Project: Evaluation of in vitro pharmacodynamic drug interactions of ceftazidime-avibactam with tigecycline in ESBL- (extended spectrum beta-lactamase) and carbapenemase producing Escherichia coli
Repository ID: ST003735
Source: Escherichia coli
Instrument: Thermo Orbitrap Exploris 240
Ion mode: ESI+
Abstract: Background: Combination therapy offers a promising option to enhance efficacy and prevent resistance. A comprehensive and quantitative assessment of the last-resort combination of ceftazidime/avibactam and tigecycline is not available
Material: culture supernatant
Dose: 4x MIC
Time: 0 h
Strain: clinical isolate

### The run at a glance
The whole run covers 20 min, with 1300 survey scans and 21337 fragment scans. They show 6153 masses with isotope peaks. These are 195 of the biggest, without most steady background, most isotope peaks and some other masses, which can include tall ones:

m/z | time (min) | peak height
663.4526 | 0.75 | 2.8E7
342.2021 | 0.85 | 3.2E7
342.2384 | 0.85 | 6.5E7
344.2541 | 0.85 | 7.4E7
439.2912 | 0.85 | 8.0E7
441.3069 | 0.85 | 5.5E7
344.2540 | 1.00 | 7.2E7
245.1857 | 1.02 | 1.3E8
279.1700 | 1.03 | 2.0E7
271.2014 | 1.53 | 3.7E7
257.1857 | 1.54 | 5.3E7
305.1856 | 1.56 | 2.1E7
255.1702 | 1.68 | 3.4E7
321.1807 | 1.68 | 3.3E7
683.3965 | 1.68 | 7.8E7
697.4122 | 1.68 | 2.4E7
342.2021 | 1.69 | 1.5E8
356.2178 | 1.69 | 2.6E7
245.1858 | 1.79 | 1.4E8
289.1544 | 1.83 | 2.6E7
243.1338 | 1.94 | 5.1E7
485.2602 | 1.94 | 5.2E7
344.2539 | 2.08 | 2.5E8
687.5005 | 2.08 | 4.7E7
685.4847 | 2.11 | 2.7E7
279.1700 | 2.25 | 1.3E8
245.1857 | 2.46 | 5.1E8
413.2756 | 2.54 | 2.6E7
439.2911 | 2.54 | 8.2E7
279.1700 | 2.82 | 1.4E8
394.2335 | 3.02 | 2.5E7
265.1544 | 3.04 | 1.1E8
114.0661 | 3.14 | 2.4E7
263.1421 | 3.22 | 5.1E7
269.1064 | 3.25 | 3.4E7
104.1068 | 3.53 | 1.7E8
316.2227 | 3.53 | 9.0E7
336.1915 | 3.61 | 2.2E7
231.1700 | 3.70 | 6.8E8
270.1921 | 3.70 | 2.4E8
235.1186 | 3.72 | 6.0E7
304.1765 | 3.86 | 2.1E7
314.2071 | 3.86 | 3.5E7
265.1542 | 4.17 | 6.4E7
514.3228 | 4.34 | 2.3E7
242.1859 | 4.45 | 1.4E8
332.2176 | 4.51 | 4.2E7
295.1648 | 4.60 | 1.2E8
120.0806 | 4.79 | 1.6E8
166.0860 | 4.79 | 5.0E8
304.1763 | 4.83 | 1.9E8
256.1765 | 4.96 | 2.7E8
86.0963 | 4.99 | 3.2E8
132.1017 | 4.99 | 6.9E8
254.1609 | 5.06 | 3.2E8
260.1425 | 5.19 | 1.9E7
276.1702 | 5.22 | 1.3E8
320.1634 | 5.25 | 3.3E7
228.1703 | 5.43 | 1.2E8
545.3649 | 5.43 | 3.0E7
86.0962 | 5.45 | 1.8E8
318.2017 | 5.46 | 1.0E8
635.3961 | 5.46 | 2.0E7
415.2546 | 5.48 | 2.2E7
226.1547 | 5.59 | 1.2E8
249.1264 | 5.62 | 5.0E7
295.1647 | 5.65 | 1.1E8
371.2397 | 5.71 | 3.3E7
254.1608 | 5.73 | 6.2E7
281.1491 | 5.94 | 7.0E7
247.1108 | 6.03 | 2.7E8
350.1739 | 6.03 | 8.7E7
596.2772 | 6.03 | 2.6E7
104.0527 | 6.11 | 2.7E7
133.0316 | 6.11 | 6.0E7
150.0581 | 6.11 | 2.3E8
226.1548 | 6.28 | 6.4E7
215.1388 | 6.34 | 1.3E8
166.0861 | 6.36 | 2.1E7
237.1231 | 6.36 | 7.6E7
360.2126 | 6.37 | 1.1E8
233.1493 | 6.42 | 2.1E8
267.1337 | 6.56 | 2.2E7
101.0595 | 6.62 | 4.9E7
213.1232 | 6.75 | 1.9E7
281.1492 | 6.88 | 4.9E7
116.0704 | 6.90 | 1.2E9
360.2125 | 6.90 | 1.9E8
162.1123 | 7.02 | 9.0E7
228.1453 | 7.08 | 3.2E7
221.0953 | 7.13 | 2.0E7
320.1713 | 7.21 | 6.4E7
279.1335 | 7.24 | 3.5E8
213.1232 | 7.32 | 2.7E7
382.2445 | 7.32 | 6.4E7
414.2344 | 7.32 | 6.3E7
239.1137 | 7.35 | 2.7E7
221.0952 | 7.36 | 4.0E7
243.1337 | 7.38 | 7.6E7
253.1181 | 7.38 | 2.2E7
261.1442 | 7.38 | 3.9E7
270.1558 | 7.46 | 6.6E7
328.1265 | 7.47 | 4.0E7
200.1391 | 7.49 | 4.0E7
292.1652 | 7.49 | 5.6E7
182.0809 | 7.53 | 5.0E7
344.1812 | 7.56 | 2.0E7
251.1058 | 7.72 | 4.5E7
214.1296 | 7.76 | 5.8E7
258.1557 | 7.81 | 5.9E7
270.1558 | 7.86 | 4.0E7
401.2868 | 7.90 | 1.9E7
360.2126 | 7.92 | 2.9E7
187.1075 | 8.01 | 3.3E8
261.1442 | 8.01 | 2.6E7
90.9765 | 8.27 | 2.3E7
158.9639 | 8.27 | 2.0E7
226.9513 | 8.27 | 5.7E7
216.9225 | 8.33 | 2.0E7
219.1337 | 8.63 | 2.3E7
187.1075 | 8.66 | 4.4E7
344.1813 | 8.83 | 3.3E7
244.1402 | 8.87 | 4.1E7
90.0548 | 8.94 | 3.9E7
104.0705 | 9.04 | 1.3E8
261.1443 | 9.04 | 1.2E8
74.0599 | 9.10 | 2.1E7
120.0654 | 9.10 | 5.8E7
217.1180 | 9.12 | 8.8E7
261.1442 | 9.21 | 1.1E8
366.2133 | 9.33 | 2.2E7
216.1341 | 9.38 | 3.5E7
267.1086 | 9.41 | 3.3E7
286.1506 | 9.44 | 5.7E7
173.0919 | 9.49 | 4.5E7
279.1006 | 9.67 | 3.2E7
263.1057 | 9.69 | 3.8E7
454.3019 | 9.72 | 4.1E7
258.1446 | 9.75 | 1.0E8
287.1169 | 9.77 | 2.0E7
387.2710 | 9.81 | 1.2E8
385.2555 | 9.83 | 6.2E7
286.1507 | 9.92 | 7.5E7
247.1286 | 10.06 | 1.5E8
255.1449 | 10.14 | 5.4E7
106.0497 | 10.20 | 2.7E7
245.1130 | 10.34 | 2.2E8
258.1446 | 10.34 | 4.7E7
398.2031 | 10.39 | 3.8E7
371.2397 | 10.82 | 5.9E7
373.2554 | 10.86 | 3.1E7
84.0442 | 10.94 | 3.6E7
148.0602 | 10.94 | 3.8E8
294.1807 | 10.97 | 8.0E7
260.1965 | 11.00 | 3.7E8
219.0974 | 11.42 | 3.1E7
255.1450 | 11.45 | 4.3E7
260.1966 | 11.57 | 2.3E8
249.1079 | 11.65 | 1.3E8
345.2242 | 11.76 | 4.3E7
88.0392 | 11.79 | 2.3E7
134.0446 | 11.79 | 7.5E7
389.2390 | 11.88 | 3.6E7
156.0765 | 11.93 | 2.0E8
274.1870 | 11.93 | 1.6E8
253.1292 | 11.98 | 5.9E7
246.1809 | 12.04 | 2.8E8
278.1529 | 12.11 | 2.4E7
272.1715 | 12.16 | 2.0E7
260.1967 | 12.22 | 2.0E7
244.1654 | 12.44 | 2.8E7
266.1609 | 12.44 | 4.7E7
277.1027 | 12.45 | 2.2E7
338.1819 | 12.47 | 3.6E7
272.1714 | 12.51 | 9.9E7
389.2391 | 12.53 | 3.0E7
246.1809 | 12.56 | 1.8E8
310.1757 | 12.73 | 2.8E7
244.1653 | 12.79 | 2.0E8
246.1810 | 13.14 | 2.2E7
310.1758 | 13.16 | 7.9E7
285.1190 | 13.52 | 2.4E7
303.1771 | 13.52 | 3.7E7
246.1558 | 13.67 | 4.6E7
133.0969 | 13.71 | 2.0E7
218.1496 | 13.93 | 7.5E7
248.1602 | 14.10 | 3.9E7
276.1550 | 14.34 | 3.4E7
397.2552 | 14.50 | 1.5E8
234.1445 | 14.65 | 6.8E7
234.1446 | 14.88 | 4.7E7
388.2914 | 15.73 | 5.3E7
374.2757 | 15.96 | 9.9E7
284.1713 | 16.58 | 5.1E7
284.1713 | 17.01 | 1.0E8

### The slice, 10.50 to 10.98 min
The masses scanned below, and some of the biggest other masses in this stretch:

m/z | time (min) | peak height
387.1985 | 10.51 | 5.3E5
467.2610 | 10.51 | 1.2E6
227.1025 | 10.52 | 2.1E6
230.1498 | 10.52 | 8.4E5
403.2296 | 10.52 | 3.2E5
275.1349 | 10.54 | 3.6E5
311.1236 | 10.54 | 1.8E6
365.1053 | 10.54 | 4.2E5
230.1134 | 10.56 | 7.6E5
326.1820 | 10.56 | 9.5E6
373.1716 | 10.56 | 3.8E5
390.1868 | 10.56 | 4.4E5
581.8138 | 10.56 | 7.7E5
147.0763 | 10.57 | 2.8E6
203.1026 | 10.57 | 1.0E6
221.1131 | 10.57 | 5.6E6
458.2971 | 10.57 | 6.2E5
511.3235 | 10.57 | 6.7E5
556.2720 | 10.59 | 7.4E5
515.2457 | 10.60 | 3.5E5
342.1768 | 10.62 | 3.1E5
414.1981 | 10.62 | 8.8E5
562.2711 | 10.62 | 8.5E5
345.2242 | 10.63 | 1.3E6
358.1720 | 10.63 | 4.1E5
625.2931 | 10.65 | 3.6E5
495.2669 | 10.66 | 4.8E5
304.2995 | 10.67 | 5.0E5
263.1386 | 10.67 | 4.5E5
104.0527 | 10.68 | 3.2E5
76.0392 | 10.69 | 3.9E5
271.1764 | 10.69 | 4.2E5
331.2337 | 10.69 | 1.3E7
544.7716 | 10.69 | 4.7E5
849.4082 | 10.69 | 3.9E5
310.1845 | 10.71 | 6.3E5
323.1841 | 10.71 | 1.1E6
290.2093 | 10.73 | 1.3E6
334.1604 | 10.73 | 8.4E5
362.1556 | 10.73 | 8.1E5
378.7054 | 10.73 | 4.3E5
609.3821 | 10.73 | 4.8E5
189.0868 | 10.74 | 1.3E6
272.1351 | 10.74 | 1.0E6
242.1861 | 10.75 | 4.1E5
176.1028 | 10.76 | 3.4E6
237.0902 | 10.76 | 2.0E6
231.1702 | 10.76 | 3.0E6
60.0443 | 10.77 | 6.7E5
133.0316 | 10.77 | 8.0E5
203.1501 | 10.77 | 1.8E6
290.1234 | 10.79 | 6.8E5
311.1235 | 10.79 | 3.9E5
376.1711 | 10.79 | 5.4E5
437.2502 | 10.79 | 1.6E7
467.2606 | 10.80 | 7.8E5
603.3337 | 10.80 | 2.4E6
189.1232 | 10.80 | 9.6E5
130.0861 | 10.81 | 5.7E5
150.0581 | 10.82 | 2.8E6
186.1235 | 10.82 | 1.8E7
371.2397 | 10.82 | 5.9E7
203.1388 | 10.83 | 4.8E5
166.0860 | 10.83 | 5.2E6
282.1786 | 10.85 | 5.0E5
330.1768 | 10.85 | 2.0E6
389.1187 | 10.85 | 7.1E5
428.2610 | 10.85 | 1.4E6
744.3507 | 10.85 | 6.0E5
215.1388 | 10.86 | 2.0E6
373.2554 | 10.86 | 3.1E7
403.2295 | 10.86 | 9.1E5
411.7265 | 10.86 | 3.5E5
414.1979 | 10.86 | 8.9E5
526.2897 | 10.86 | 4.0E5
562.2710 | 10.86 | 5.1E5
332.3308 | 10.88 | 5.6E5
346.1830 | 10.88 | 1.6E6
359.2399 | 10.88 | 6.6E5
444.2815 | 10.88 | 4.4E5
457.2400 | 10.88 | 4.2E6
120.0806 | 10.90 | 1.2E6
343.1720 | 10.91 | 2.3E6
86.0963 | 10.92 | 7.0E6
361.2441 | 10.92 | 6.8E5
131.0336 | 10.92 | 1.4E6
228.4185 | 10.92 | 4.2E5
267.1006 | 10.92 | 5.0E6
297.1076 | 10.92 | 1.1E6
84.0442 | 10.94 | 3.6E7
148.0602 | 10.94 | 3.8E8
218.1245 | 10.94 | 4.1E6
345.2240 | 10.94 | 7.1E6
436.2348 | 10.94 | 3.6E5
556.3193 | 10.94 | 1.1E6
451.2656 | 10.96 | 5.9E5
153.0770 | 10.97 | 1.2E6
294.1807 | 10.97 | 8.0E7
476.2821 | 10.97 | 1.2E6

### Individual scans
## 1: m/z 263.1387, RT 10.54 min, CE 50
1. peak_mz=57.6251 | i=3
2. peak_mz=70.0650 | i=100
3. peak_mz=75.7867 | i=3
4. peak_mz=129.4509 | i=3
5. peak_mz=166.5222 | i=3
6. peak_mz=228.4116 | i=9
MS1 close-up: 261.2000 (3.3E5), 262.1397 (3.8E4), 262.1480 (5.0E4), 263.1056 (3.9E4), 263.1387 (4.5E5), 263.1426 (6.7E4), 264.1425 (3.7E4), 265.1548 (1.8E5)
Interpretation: C14H19N2O3+; most likely C14H18N2O3 as [M+H]+. No structure assigned. This scan alone may not settle the call. (p = 0.91).
Peaks:
70.0650 = C4H8N+
Chance of each structure for C14H18N2O3 [M+H]+:
Prolylyphenylalanine, O=C(O)C(Cc1ccccc1)NC(=O)C1CCCN1 29%
other 71%

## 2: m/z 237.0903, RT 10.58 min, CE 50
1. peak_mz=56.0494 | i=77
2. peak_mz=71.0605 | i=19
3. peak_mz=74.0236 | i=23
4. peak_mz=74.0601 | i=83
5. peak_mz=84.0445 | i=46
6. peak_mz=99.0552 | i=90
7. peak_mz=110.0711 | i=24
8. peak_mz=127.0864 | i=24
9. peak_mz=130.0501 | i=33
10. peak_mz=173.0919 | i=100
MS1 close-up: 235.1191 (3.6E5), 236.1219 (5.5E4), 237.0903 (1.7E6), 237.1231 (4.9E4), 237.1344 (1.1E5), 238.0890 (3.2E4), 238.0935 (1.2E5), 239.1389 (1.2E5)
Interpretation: C8H17N2O4S+; most likely C8H16N2O4S as [M+H]+. No structure assigned. (p = 0.93). Likely class: Carboxylic acids and derivatives.
Peaks:
173.0919 = C7H13N2O3+
130.0501 = C5H8NO3+
127.0864 = C6H11N2O+
99.0552 = C4H7N2O+
84.0445 = C4H6NO+
74.0601 = C3H8NO+
74.0236 = C2H4NO2+
71.0605 = C3H7N2+
56.0494 = C3H6N+
Chance of each structure for C8H16N2O4S [M+H]+:
2-(2-aminopropanoylamino)-4-methylsulfinylbutanoic acid, CC(N)C(=O)NC(CCS(C)=O)C(=O)O 17%
CC(NC(=O)C(N)CCS(C)=O)C(=O)O (in silico) 5%
other 78%

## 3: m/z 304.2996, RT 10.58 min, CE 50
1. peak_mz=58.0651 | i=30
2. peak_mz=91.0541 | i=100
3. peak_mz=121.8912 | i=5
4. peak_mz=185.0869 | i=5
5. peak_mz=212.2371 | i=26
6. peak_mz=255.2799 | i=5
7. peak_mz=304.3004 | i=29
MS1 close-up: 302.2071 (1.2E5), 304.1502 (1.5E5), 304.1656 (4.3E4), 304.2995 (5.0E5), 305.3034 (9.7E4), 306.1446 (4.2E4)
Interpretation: Benzododecinium, CCCCCCCCCCCC[N+](C)(C)Cc1ccccc1 or a close isomer (C21H38N, [M]+). (p = 0.97). Likely class: Benzene and substituted derivatives.
Peaks:
304.3004 = precursor
212.2371 = C14H30N+
91.0541 = C7H7+
58.0651 = C3H8N+

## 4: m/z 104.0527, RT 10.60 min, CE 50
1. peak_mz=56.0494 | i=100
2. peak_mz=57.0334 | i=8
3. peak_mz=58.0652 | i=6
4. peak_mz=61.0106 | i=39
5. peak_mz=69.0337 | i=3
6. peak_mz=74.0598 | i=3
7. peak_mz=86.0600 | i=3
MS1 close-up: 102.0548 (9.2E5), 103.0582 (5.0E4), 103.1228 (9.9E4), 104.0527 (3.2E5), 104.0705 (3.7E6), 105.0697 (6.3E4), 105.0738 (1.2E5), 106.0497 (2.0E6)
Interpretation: The ion is C4H10NS+. May be an in-source fragment. (p = 1.00).
Peaks:
61.0106 = C2H5S+
58.0652 = C3H8N+
56.0494 = C3H6N+

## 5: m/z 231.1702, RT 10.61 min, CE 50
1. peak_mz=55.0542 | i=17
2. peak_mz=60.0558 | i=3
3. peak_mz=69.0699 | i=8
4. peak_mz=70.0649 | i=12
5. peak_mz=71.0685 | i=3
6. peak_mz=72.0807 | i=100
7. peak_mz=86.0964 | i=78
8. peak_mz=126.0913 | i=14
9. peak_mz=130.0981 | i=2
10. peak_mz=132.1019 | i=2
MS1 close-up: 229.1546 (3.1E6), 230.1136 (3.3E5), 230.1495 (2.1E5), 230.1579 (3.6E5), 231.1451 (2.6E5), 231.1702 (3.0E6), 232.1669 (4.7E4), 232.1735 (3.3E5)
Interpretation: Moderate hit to ValylIsoleucine, CCC(C)C(NC(=O)C(N)C(C)C)C(=O)O; C11H22N2O3 as [M+H]+. The formula is firmer than the structure. Compound class: Organic acids and derivatives > Carboxylic acids and derivatives.
Peaks:
132.1019 = C6H14NO2+
86.0964 = C5H12N+
72.0807 = C4H10N+
70.0649 = C4H8N+
55.0542 = C4H7+

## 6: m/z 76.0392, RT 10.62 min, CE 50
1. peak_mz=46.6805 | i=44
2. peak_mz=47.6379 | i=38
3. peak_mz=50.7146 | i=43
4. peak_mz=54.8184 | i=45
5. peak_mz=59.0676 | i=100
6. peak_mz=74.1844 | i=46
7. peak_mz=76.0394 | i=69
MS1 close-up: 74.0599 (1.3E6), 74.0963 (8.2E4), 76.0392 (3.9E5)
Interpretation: Ion formula probably C2H6NO2+. This scan alone may not settle the call. Much of the strong signal is not assigned to this ion.

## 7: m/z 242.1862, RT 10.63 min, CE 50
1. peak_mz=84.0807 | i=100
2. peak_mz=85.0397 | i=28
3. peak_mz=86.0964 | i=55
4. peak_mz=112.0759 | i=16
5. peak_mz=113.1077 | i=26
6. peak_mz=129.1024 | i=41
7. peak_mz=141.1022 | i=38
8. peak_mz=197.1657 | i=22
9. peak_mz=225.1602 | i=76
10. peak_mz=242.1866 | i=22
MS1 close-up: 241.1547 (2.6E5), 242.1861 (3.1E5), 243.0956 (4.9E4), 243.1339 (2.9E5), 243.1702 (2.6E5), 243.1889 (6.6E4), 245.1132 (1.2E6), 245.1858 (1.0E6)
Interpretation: C12H24N3O2+; most likely C12H23N3O2 as [M+H]+. No structure assigned. (p = 0.75).
Peaks:
242.1866 = precursor
225.1602 = C12H21N2O2+
141.1022 = C7H13N2O+
129.1024 = C6H13N2O+
113.1077 = C6H13N2+
112.0759 = C6H10NO+
86.0964 = C5H12N+
85.0397 = C3H5N2O+
84.0807 = C5H10N+
Chance of each structure for C12H23N3O2 [M+H]+:
3-(4-aminobutyl)-6-(2-methylpropyl)piperazine-2,5-dione, CC(C)CC1NC(=O)C(CCCCN)NC1=O 24%
3-(4-aminobutyl)-6-[(2S)-butan-2-yl]piperazine-2,5-dione, CCC(C)C1NC(=O)C(CCCCN)NC1=O (in silico) 4%
other 72%

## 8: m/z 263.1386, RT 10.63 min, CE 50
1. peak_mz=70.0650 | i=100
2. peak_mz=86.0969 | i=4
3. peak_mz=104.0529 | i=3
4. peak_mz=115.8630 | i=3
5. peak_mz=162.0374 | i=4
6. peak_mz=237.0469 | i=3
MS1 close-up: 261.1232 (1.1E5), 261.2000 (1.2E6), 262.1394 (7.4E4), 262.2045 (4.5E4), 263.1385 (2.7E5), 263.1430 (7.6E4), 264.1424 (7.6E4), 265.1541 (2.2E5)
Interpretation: C14H19N2O3+; most likely C14H18N2O3 as [M+H]+. No structure assigned. This scan alone may not settle the call. (p = 0.82).
Peaks:
86.0969 = C5H12N+
70.0650 = C4H8N+

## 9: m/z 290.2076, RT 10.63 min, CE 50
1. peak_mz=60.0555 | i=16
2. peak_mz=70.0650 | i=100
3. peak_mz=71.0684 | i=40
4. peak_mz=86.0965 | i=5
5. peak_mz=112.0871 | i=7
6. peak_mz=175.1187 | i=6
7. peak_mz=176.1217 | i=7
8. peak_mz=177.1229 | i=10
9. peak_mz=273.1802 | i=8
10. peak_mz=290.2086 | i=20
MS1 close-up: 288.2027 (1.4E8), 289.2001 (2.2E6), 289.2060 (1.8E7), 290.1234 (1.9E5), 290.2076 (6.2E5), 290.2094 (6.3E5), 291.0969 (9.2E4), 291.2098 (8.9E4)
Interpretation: Fragments with one fitting formula: 112.0871 C5H10N3+, 70.0650 C4H8N+. Often a marker: 70.0650 (proline immonium); isomers are possible. No formula scored well. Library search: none. The spectrum may be mixed.

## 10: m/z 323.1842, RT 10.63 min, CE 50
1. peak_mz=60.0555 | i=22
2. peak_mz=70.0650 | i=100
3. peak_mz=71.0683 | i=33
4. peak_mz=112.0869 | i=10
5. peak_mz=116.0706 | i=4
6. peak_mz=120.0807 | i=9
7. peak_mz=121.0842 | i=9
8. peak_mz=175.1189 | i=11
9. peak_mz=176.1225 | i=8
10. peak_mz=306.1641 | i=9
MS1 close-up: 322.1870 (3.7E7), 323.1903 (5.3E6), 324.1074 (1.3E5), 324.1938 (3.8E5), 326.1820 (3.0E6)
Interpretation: Fragments with one fitting formula: 120.0807 C8H10N+, 112.0869 C5H10N3+, 70.0650 C4H8N+. Often a marker: 70.0650 (proline immonium); isomers are possible. No formula scored well. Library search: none. The spectrum may be mixed.

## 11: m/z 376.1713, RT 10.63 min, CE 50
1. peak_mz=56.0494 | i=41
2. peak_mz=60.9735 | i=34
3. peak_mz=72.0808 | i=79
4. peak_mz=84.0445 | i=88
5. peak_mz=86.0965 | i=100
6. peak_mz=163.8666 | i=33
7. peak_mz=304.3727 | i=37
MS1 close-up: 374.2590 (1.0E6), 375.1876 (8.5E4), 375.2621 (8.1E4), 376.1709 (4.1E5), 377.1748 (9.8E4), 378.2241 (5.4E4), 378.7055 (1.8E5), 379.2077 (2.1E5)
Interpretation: Ion formula probably C15H26N3O8+. (p = 0.69).
Peaks:
86.0965 = C5H12N+
84.0445 = C4H6NO+
72.0808 = C4H10N+
56.0494 = C3H6N+

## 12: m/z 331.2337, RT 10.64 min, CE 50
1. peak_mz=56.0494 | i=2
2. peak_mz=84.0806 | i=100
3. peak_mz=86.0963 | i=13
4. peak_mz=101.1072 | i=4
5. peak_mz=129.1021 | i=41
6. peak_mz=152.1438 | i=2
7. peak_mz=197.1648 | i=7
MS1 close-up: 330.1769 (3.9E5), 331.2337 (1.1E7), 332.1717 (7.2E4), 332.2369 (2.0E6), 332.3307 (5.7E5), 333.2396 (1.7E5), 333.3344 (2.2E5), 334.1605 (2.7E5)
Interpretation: [M+H]+ of C15H30N4O4; a weak lead is Lys-Ala-Leu, CC(C)CC(NC(=O)C(C)NC(=O)C(N)CCCCN)C(=O)O or something close to it. (p = 0.52). Likely class: Polypeptides.
Peaks:
197.1648 = C11H21N2O+
129.1021 = C6H13N2O+
86.0963 = C5H12N+
84.0806 = C5H10N+

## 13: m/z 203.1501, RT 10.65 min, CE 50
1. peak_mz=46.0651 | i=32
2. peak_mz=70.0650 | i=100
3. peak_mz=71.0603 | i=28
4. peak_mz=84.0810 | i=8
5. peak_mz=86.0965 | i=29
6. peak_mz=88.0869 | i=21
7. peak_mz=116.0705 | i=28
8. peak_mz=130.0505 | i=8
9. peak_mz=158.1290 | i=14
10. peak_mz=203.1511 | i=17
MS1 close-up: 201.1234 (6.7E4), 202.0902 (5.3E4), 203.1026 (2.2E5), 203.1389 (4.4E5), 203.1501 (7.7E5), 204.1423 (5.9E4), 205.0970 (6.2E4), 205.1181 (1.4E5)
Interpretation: C8H19N4O2+; most likely C8H18N4O2 as [M+H]+. No structure assigned. (p = 0.98). Likely class: Carboxylic acids and derivatives.
Peaks:
203.1511 = precursor
158.1290 = C7H16N3O+
116.0705 = C5H10NO2+
88.0869 = C3H10N3+
86.0965 = C5H12N+
84.0810 = C5H10N+
71.0603 = C3H7N2+
70.0650 = C4H8N+
46.0651 = C2H8N+

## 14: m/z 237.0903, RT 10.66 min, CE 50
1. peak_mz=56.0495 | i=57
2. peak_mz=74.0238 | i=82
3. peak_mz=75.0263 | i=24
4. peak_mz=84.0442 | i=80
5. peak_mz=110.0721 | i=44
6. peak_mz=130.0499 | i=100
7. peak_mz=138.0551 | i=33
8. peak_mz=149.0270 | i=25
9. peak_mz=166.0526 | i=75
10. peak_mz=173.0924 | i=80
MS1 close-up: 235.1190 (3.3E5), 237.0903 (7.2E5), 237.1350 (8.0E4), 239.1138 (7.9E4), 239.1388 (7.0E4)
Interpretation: C8H17N2O4S+; most likely C8H16N2O4S as [M+H]+. No structure assigned. (p = 1.00). Likely class: Carboxylic acids and derivatives.
Peaks:
173.0924 = C7H13N2O3+
166.0526 = C5H12NO3S+
149.0270 = C5H9O3S+
138.0551 = C7H8NO2+
130.0499 = C5H8NO3+
84.0442 = C4H6NO+
74.0238 = C2H4NO2+
56.0495 = C3H6N+
Chance of each structure for C8H16N2O4S [M+H]+:
2-(2-aminopropanoylamino)-4-methylsulfinylbutanoic acid, CC(N)C(=O)NC(CCS(C)=O)C(=O)O 28%
other 72%

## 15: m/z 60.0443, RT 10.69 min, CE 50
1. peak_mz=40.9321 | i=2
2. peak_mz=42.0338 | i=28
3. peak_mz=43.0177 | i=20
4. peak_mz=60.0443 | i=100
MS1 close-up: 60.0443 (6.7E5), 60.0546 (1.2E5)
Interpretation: The ion is C2H6NO+. May be an in-source fragment. (p = 1.00).
Peaks:
60.0443 = precursor
43.0177 = C2H3O+
42.0338 = C2H4N+

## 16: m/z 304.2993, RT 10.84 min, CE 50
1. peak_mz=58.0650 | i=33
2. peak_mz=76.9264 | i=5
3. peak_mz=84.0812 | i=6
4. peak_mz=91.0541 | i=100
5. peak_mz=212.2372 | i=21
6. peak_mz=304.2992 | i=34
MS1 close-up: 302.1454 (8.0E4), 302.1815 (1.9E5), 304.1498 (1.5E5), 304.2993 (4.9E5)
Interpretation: The ion is C21H38N+. (p = 1.00). Likely class: Benzene and substituted derivatives.
Peaks:
304.2992 = precursor
212.2372 = C14H30N+
91.0541 = C7H7+
84.0812 = C5H10N+
58.0650 = C3H8N+

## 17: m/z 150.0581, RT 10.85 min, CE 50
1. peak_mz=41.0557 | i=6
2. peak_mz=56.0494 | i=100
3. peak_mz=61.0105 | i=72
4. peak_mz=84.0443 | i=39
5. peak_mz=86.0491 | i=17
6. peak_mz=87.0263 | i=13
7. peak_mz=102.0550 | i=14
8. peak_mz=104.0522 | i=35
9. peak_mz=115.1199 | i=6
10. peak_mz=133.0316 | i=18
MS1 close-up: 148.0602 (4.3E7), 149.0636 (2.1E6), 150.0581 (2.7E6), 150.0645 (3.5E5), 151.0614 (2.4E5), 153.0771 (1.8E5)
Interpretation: [M+H]+, C5H11NO2S, CSCCC(N)C(=O)O, Methionine [level 2]. Belongs to Organic acids and derivatives > Carboxylic acids and derivatives.
Peaks:
133.0316 = C5H9O2S+
104.0522 = C4H10NS+
102.0550 = C4H8NO2+
87.0263 = C4H7S+
84.0443 = C4H6NO+
61.0105 = C2H5S+
56.0494 = C3H6N+

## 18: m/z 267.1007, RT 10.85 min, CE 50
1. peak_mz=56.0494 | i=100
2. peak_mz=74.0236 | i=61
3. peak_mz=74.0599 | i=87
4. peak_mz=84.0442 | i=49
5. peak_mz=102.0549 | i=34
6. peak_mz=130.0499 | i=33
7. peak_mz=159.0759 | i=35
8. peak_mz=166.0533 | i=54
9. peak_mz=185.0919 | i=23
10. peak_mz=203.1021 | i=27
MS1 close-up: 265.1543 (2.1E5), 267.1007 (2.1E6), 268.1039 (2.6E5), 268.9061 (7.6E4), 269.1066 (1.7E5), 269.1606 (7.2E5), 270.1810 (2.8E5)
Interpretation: C9H19N2O5S+; most likely C9H18N2O5S as [M+H]+. No structure assigned. (p = 1.00). Likely class: Carboxylic acids and derivatives.
Peaks:
203.1021 = C8H15N2O4+
185.0919 = C8H13N2O3+
166.0533 = C5H12NO3S+
159.0759 = C6H11N2O3+
130.0499 = C5H8NO3+
102.0549 = C4H8NO2+
84.0442 = C4H6NO+
74.0599 = C3H8NO+
74.0236 = C2H4NO2+
56.0494 = C3H6N+
Chance of each structure for C9H18N2O5S [M+H]+:
CC(O)C(N)C(=O)NC(CCS(C)=O)C(=O)O 31%
other 69%

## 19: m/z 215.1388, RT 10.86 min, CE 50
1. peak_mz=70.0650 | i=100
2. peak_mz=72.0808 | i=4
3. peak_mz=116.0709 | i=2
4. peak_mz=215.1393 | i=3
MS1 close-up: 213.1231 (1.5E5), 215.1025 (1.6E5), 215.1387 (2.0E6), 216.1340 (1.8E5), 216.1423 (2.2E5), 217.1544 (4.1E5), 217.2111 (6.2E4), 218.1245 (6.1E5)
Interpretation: The ion is C10H19N2O3+. (p = 1.00). Likely class: Carboxylic acids and derivatives. May be an in-source fragment.
Peaks:
215.1393 = precursor
70.0650 = C4H8N+

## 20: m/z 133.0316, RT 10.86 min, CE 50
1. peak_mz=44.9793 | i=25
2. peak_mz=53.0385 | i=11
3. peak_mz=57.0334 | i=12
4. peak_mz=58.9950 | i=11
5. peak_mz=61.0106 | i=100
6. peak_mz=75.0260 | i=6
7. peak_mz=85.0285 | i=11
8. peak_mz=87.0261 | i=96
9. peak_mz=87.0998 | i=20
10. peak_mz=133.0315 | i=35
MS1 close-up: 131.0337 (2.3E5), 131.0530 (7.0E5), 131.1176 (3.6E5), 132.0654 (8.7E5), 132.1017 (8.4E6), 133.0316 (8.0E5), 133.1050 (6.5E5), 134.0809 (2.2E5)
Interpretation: The ion is C5H9O2S+. (p = 1.00).
Peaks:
133.0315 = precursor
87.0261 = C4H7S+
85.0285 = C4H5O2+
75.0260 = C3H7S+
61.0106 = C2H5S+
58.9950 = C2H3S+
57.0334 = C3H5O+
53.0385 = C4H5+
44.9793 = CHS+

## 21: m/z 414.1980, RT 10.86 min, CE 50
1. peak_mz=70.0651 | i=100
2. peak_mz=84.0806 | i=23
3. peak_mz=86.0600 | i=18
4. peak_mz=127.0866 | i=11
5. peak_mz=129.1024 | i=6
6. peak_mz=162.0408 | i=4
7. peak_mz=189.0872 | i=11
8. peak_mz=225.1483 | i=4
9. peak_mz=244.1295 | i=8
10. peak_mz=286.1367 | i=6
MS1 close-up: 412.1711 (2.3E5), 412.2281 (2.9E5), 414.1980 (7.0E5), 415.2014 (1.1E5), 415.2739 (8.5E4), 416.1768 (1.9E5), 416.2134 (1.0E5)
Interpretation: C17H28N5O7+; most likely C17H27N5O7 as [M+H]+. No structure assigned. (p = 0.93).
Peaks:
244.1295 = C10H18N3O4+
225.1483 = C13H21O3+
189.0872 = C7H13N2O4+
162.0408 = C6H4N5O+
129.1024 = C6H13N2O+
127.0866 = C6H11N2O+
86.0600 = C4H8NO+
84.0806 = C5H10N+
70.0651 = C4H8N+

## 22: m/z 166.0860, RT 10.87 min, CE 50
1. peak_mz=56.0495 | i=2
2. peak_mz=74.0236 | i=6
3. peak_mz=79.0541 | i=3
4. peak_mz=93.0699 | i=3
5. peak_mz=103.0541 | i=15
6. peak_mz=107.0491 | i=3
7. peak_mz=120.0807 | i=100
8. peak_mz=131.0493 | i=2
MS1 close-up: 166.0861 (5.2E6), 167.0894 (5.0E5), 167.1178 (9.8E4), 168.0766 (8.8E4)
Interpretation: [M+H]+, C9H11NO2, NC(Cc1ccccc1)C(=O)O, Phenylalanine [level 2]. Belongs to Organic acids and derivatives / Carboxylic acids and derivatives.
Peaks:
131.0493 = C9H7O+
120.0807 = C8H10N+
107.0491 = C7H7O+
103.0541 = C8H7+
93.0699 = C7H9+
79.0541 = C6H7+

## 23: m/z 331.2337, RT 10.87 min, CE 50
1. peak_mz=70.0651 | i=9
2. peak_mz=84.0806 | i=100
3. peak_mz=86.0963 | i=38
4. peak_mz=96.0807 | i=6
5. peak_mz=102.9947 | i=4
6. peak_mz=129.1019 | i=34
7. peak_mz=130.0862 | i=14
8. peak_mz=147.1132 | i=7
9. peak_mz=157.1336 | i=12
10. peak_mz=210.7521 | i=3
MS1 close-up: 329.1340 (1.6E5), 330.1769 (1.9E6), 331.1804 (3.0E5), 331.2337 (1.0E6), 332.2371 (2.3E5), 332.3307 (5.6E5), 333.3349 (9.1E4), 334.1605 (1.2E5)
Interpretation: C15H31N4O4+; most likely C15H30N4O4 as [M+H]+. No structure assigned. (p = 1.00). Likely class: Polypeptides.
Peaks:
157.1336 = C8H17N2O+
147.1132 = C6H15N2O2+
130.0862 = C6H12NO2+
129.1019 = C6H13N2O+
96.0807 = C6H10N+
86.0963 = C5H12N+
84.0806 = C5H10N+
70.0651 = C4H8N+

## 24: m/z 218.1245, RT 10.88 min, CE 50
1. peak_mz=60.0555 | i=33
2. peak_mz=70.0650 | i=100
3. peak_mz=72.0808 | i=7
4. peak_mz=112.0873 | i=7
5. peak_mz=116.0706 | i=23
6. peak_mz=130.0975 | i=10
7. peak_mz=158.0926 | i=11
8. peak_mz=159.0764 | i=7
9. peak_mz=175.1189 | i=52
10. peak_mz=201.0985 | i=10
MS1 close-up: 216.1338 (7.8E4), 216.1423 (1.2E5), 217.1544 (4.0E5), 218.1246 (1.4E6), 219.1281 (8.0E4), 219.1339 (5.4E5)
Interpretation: Level 3: related to the [M+H]+ ion of Valylarginine, CC(C)C(N)C(=O)NC(CCCN=C(N)N)C(=O)O, with -C4H8 (-56.0626 Da). 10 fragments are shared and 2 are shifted. That gives C7H15N5O3 ([M+H]+). Treat the relationship as a lead only.
Peaks:
201.0985 = C7H13N4O3+
175.1189 = C6H15N4O2+
159.0764 = C6H11N2O3+
158.0926 = C6H12N3O2+
130.0975 = C5H12N3O+
116.0706 = C5H10NO2+
112.0873 = C5H10N3+
72.0808 = C4H10N+
70.0650 = C4H8N+

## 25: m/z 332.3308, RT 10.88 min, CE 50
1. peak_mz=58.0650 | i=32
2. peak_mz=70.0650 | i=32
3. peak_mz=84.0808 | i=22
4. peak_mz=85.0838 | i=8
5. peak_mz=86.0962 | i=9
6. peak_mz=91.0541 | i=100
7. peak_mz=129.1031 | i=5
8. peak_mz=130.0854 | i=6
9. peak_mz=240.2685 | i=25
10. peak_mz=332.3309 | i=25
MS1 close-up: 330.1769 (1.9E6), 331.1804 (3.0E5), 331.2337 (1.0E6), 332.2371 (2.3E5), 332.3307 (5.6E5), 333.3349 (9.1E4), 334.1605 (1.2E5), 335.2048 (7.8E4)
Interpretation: The ion is C23H42N+. (p = 1.00). Likely class: Benzene and substituted derivatives.
Peaks:
332.3309 = precursor
240.2685 = C16H34N+
91.0541 = C7H7+
86.0962 = C5H12N+
84.0808 = C5H10N+
70.0650 = C4H8N+
58.0650 = C3H8N+

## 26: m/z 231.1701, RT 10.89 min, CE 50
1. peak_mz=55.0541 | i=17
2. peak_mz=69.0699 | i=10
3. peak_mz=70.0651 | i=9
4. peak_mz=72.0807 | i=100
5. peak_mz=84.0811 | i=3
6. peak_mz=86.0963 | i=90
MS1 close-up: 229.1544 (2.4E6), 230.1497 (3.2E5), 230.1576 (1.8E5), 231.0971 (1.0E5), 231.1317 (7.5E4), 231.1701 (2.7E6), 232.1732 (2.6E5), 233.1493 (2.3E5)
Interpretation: Tentative: ValylIsoleucine (C11H22N2O3, [M+H]+), CCC(C)C(NC(=O)C(N)C(C)C)C(=O)O, or a close isomer. Compound class: Organic acids and derivatives / Carboxylic acids and derivatives.
Peaks:
86.0963 = C5H12N+
84.0811 = C5H10N+
72.0807 = C4H10N+
70.0651 = C4H8N+
55.0541 = C4H7+

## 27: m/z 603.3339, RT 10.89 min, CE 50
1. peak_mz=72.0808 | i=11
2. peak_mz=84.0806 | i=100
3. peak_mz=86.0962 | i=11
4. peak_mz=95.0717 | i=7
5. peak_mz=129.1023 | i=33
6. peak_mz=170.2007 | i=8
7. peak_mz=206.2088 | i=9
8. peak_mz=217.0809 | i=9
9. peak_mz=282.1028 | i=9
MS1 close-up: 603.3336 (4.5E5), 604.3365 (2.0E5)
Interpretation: The ion is C26H47N6O10+. (p = 0.99).
Peaks:
282.1028 = C19H12N3+
217.0809 = C8H13N2O5+
129.1023 = C6H13N2O+
86.0962 = C5H12N+
84.0806 = C5H10N+
72.0808 = C4H10N+

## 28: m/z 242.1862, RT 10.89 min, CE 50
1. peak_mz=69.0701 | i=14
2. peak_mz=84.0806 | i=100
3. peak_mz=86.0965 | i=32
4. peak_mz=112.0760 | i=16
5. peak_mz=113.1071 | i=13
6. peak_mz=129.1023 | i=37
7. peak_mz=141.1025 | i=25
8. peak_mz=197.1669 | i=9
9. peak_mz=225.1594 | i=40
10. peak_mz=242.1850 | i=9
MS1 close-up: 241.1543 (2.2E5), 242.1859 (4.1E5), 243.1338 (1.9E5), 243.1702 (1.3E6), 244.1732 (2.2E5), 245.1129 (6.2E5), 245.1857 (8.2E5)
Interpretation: C12H24N3O2+; most likely C12H23N3O2 as [M+H]+. No structure assigned. (p = 0.75).
Peaks:
242.1850 = precursor
225.1594 = C12H21N2O2+
141.1025 = C7H13N2O+
129.1023 = C6H13N2O+
113.1071 = C6H13N2+
112.0760 = C6H10NO+
86.0965 = C5H12N+
84.0806 = C5H10N+
69.0701 = C5H9+
Chance of each structure for C12H23N3O2 [M+H]+:
3-(4-aminobutyl)-6-(2-methylpropyl)piperazine-2,5-dione, CC(C)CC1NC(=O)C(CCCCN)NC1=O 24%
3-(4-aminobutyl)-6-[(2S)-butan-2-yl]piperazine-2,5-dione, CCC(C)C1NC(=O)C(CCCCN)NC1=O (in silico) 4%
other 72%

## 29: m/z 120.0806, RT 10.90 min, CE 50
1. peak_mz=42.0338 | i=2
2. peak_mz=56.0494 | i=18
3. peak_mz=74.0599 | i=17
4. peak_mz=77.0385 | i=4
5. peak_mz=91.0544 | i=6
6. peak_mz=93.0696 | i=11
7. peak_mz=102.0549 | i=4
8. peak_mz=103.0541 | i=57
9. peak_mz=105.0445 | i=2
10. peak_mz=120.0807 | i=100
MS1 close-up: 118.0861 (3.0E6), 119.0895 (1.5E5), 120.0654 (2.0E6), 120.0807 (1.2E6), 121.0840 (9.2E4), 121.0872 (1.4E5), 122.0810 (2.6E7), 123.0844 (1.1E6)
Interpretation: The ion is C8H10N+. May be an in-source fragment. (p = 1.00).
Peaks:
120.0807 = precursor
103.0541 = C8H7+
93.0696 = C7H9+
91.0544 = C7H7+
77.0385 = C6H5+
56.0494 = C3H6N+

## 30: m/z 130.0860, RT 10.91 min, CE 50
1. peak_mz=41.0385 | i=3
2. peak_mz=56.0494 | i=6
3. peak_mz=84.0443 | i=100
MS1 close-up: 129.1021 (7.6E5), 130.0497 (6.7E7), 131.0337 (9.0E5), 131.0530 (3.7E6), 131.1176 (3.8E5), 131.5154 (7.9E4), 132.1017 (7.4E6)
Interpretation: C6H12NO2+; most likely C6H11NO2 as [M+H]+. No structure assigned. (p = 0.91).
Peaks:
84.0443 = C4H6NO+
56.0494 = C3H6N+

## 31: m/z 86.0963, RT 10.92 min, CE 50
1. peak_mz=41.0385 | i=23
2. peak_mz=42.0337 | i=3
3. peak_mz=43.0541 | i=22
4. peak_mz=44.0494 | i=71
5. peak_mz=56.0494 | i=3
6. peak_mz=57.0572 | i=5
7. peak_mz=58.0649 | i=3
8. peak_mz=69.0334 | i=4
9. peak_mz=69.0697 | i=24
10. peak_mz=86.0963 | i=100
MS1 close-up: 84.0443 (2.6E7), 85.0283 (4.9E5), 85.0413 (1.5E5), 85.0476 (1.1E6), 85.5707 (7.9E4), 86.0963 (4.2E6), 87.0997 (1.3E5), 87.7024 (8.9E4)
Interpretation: The ion is C5H12N+. May be an in-source fragment. (p = 1.00).
Peaks:
86.0963 = precursor
69.0697 = C5H9+
58.0649 = C3H8N+
56.0494 = C3H6N+
44.0494 = C2H6N+
43.0541 = C3H7+
42.0337 = C2H4N+
41.0385 = C3H5+

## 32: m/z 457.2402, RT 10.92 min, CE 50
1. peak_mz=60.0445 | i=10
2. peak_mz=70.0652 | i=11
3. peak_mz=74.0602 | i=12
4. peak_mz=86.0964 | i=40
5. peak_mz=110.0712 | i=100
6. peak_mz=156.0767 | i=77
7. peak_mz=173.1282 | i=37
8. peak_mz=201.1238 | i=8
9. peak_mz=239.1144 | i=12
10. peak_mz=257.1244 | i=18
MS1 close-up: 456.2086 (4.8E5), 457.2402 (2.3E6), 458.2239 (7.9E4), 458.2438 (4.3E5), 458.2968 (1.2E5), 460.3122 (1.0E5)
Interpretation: C19H33N6O7+; most likely C19H32N6O7 as [M+H]+. No structure assigned. (p = 1.00). Likely class: Polypeptides.
Peaks:
257.1244 = C10H17N4O4+
239.1144 = C10H15N4O3+
201.1238 = C9H17N2O3+
173.1282 = C8H17N2O2+
156.0767 = C6H10N3O2+
110.0712 = C5H8N3+
86.0964 = C5H12N+
74.0602 = C3H8NO+
70.0652 = C4H8N+
60.0445 = C2H6NO+
Chance of each structure for C19H32N6O7 [M+H]+:
CC(C)CC(NC(=O)C(N)CO)C(=O)NC(C(=O)NC(Cc1cnc[nH]1)C(=O)O)C(C)O (in silico) 7%
CCC(C)C(NC(=O)C(N)CO)C(=O)NC(C(=O)NC(Cc1cnc[nH]1)C(=O)O)C(C)O (in silico) 6%
other 87%

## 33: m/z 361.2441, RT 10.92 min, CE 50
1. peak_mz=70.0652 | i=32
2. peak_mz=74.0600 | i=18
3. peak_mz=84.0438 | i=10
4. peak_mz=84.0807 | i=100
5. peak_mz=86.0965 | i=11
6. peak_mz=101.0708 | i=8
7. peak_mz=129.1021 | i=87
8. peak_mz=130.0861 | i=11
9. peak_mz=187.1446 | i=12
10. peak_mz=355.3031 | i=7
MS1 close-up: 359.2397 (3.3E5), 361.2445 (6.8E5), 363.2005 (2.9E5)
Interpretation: C16H33N4O5+; most likely C16H32N4O5 as [M+H]+. No structure assigned. (p = 0.97). Likely class: Polypeptides.
Peaks:
187.1446 = C9H19N2O2+
130.0861 = C6H12NO2+
129.1021 = C6H13N2O+
101.0708 = C4H9N2O+
86.0965 = C5H12N+
84.0807 = C5H10N+
84.0438 = C4H6NO+
74.0600 = C3H8NO+
70.0652 = C4H8N+
Chance of each structure for C16H32N4O5 [M+H]+:
Thr-Lys-Leu, CC(C)CC(NC(=O)C(CCCCN)NC(=O)C(N)C(C)O)C(=O)O 27%
Thr-Lys-Ile, CCC(C)C(NC(=O)C(CCCCN)NC(=O)C(N)C(C)O)C(=O)O 5%
other 68%

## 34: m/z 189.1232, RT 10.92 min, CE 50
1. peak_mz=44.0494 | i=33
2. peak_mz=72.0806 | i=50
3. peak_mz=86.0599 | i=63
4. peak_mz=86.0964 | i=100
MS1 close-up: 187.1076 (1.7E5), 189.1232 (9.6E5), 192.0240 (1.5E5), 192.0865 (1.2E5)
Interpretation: The ion is C8H17N2O3+. (p = 1.00). Likely class: Carboxylic acids and derivatives. May be an in-source fragment.
Peaks:
86.0964 = C5H12N+
86.0599 = C4H8NO+
72.0806 = C4H10N+
44.0494 = C2H6N+

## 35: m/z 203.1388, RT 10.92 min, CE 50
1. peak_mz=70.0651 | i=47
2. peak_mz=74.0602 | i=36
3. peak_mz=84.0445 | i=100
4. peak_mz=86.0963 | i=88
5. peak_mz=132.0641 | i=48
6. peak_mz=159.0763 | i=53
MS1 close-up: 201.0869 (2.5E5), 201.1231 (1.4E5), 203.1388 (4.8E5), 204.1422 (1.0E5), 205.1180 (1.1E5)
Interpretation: The ion is C9H19N2O3+. (p = 1.00). Likely class: Carboxylic acids and derivatives.
Peaks:
159.0763 = C6H11N2O3+
86.0963 = C5H12N+
84.0445 = C4H6NO+
74.0602 = C3H8NO+
70.0651 = C4H8N+

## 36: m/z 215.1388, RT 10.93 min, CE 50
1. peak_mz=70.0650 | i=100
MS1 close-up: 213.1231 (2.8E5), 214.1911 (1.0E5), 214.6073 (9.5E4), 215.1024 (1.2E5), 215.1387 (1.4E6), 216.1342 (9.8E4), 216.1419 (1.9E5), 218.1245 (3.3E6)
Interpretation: The ion is C10H19N2O3+. (p = 1.00). Likely class: Carboxylic acids and derivatives. May be an in-source fragment.
Peaks:
70.0650 = C4H8N+

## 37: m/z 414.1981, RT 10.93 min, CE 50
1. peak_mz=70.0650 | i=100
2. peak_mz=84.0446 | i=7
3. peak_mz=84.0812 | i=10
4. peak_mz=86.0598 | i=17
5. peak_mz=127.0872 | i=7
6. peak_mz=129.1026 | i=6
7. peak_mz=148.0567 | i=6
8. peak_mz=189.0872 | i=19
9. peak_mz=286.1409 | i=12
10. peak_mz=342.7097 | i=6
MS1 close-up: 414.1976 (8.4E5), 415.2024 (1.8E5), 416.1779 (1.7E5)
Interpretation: C17H28N5O7+; most likely C17H27N5O7 as [M+H]+. No structure assigned. (p = 0.93).
Peaks:
286.1409 = C14H22O6+•
189.0872 = C7H13N2O4+
129.1026 = C6H13N2O+
127.0872 = C6H11N2O+
86.0598 = C4H8NO+
84.0812 = C5H10N+
84.0446 = C4H6NO+
70.0650 = C4H8N+

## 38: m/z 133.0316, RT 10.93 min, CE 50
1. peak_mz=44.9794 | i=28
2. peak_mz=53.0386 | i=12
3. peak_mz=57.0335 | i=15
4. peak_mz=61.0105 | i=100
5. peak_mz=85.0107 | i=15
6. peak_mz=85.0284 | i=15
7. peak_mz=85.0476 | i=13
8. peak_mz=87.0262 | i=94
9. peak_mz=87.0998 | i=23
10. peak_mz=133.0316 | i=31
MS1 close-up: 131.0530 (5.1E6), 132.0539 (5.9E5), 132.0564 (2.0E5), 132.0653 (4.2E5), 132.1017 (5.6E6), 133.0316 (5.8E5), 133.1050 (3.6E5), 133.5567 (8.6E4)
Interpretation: The ion is C5H9O2S+. (p = 1.00).
Peaks:
133.0316 = precursor
87.0262 = C4H7S+
85.0284 = C4H5O2+
85.0107 = C4H5S+
61.0105 = C2H5S+
57.0335 = C3H5O+
53.0386 = C4H5+
44.9794 = CHS+

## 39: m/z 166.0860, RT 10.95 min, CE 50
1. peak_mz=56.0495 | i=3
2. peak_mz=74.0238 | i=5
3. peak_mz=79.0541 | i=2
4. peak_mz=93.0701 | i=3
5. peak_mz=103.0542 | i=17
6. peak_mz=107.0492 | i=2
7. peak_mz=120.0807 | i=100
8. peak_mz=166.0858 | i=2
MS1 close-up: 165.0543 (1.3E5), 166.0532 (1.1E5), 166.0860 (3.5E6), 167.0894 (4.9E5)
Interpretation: [M+H]+, C9H11NO2, NC(Cc1ccccc1)C(=O)O, Phenylalanine [level 2] Isomers are not excluded. Class: Carboxylic acids and derivatives.
Peaks:
166.0858 = precursor
120.0807 = C8H10N+
107.0492 = C7H7O+
103.0542 = C8H7+
93.0701 = C7H9+
79.0541 = C6H7+

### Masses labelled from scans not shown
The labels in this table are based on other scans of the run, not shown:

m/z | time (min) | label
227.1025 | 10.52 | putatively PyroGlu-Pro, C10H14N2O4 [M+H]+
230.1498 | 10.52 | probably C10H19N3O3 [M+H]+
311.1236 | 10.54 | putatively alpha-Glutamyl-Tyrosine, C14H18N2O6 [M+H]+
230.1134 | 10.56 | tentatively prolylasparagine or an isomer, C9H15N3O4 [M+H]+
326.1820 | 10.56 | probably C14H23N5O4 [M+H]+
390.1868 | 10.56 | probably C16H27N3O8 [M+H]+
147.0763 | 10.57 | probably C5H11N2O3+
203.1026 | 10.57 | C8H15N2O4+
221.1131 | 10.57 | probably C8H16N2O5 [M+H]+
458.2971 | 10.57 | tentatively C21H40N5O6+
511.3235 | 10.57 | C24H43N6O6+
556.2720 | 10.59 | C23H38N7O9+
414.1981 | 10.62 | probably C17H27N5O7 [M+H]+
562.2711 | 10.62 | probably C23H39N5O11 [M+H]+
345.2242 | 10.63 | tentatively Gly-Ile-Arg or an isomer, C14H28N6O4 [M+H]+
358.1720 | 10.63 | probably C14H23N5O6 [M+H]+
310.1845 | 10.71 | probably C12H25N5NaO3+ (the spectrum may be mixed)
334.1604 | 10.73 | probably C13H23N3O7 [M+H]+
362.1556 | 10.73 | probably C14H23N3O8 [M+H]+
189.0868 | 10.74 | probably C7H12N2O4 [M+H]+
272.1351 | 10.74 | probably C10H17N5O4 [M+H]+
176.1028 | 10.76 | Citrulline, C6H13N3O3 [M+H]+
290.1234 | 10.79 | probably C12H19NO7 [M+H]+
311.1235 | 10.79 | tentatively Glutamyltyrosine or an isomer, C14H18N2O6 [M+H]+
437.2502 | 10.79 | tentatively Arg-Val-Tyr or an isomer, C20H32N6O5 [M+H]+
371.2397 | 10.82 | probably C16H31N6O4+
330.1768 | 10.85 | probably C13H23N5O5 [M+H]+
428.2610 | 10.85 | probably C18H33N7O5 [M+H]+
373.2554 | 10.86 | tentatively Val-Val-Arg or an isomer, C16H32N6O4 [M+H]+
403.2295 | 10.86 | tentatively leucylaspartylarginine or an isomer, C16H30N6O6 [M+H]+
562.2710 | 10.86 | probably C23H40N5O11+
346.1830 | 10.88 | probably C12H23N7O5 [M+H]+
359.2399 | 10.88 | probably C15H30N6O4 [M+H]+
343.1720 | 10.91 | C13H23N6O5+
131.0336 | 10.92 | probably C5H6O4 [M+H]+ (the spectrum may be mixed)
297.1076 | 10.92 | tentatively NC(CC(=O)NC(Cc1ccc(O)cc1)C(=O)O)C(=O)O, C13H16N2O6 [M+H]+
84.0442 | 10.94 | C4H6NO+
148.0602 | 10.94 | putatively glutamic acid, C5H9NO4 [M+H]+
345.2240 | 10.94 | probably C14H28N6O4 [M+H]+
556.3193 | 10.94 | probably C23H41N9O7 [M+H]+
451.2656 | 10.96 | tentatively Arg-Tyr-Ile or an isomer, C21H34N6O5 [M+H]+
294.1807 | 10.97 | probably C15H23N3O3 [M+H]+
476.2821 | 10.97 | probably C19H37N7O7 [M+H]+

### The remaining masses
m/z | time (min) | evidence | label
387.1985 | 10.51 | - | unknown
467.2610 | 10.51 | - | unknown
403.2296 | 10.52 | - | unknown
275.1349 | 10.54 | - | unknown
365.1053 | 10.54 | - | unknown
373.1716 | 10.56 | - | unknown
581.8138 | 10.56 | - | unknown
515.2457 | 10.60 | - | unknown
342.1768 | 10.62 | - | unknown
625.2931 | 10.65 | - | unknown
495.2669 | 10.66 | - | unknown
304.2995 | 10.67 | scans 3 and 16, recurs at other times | Benzododecinium or an isomer, C21H38N [M]+, usually a lab contaminant (perhaps background, or a peak's tail)
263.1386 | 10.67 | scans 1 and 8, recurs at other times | probably C14H18N2O3 [M+H]+ (perhaps background, or a peak's tail)
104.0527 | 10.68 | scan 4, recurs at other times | C4H10NS+ (perhaps background, or a peak's tail)
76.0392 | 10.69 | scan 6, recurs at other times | tentatively C2H6NO2+ (the spectrum may be mixed) (perhaps background, or a peak's tail)
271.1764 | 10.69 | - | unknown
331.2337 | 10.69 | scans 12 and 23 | tentatively Lys-Ala-Leu or an isomer, C15H30N4O4 [M+H]+
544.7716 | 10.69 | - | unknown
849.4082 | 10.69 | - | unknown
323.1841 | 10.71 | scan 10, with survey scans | probably an isotope peak of 322.1869
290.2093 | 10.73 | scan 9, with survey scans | probably an isotope peak of 288.2026
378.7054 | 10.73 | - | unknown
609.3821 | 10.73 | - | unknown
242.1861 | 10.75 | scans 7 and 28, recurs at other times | probably C12H23N3O2 [M+H]+ (perhaps background, or a peak's tail)
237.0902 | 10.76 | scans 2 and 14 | probably C8H16N2O4S [M+H]+
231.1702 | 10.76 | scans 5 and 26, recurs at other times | tentatively ValylIsoleucine or an isomer, C11H22N2O3 [M+H]+ (perhaps background, or a peak's tail)
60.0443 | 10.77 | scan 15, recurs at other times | C2H6NO+ (perhaps background, or a peak's tail)
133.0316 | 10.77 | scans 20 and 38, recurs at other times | C5H9O2S+ (perhaps background, or a peak's tail)
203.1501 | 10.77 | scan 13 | probably C8H18N4O2 [M+H]+
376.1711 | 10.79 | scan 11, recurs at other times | tentatively C15H26N3O8+ (perhaps background, or a peak's tail)
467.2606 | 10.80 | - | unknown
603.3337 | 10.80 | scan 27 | C26H47N6O10+
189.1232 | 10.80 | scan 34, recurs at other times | C8H17N2O3+ (perhaps background, or a peak's tail)
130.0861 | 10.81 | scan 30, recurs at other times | probably C6H11NO2 [M+H]+ (perhaps background, or a peak's tail)
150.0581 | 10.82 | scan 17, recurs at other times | putatively Methionine, C5H11NO2S [M+H]+ (perhaps background, or a peak's tail)
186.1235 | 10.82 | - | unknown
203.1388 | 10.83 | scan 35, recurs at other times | C9H19N2O3+ (perhaps background, or a peak's tail)
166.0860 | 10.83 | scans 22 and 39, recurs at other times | putatively Phenylalanine, C9H11NO2 [M+H]+ (perhaps background, or a peak's tail)
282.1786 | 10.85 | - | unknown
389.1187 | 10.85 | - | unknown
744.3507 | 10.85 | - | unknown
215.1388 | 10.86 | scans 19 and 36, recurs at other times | C10H19N2O3+ (perhaps background, or a peak's tail)
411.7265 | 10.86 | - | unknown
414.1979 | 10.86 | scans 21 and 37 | probably C17H27N5O7 [M+H]+
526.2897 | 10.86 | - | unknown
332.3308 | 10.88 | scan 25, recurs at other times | C23H42N+ (perhaps background, or a peak's tail)
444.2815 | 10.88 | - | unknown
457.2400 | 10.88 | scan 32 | probably C19H32N6O7 [M+H]+
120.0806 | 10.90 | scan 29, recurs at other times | C8H10N+ (perhaps background, or a peak's tail)
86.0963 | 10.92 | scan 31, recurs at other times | C5H12N+ (perhaps background, or a peak's tail)
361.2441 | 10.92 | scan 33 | probably C16H32N4O5 [M+H]+
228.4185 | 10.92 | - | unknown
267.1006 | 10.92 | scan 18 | probably C9H18N2O5S [M+H]+
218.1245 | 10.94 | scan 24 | probably C7H15N5O3 [M+H]+
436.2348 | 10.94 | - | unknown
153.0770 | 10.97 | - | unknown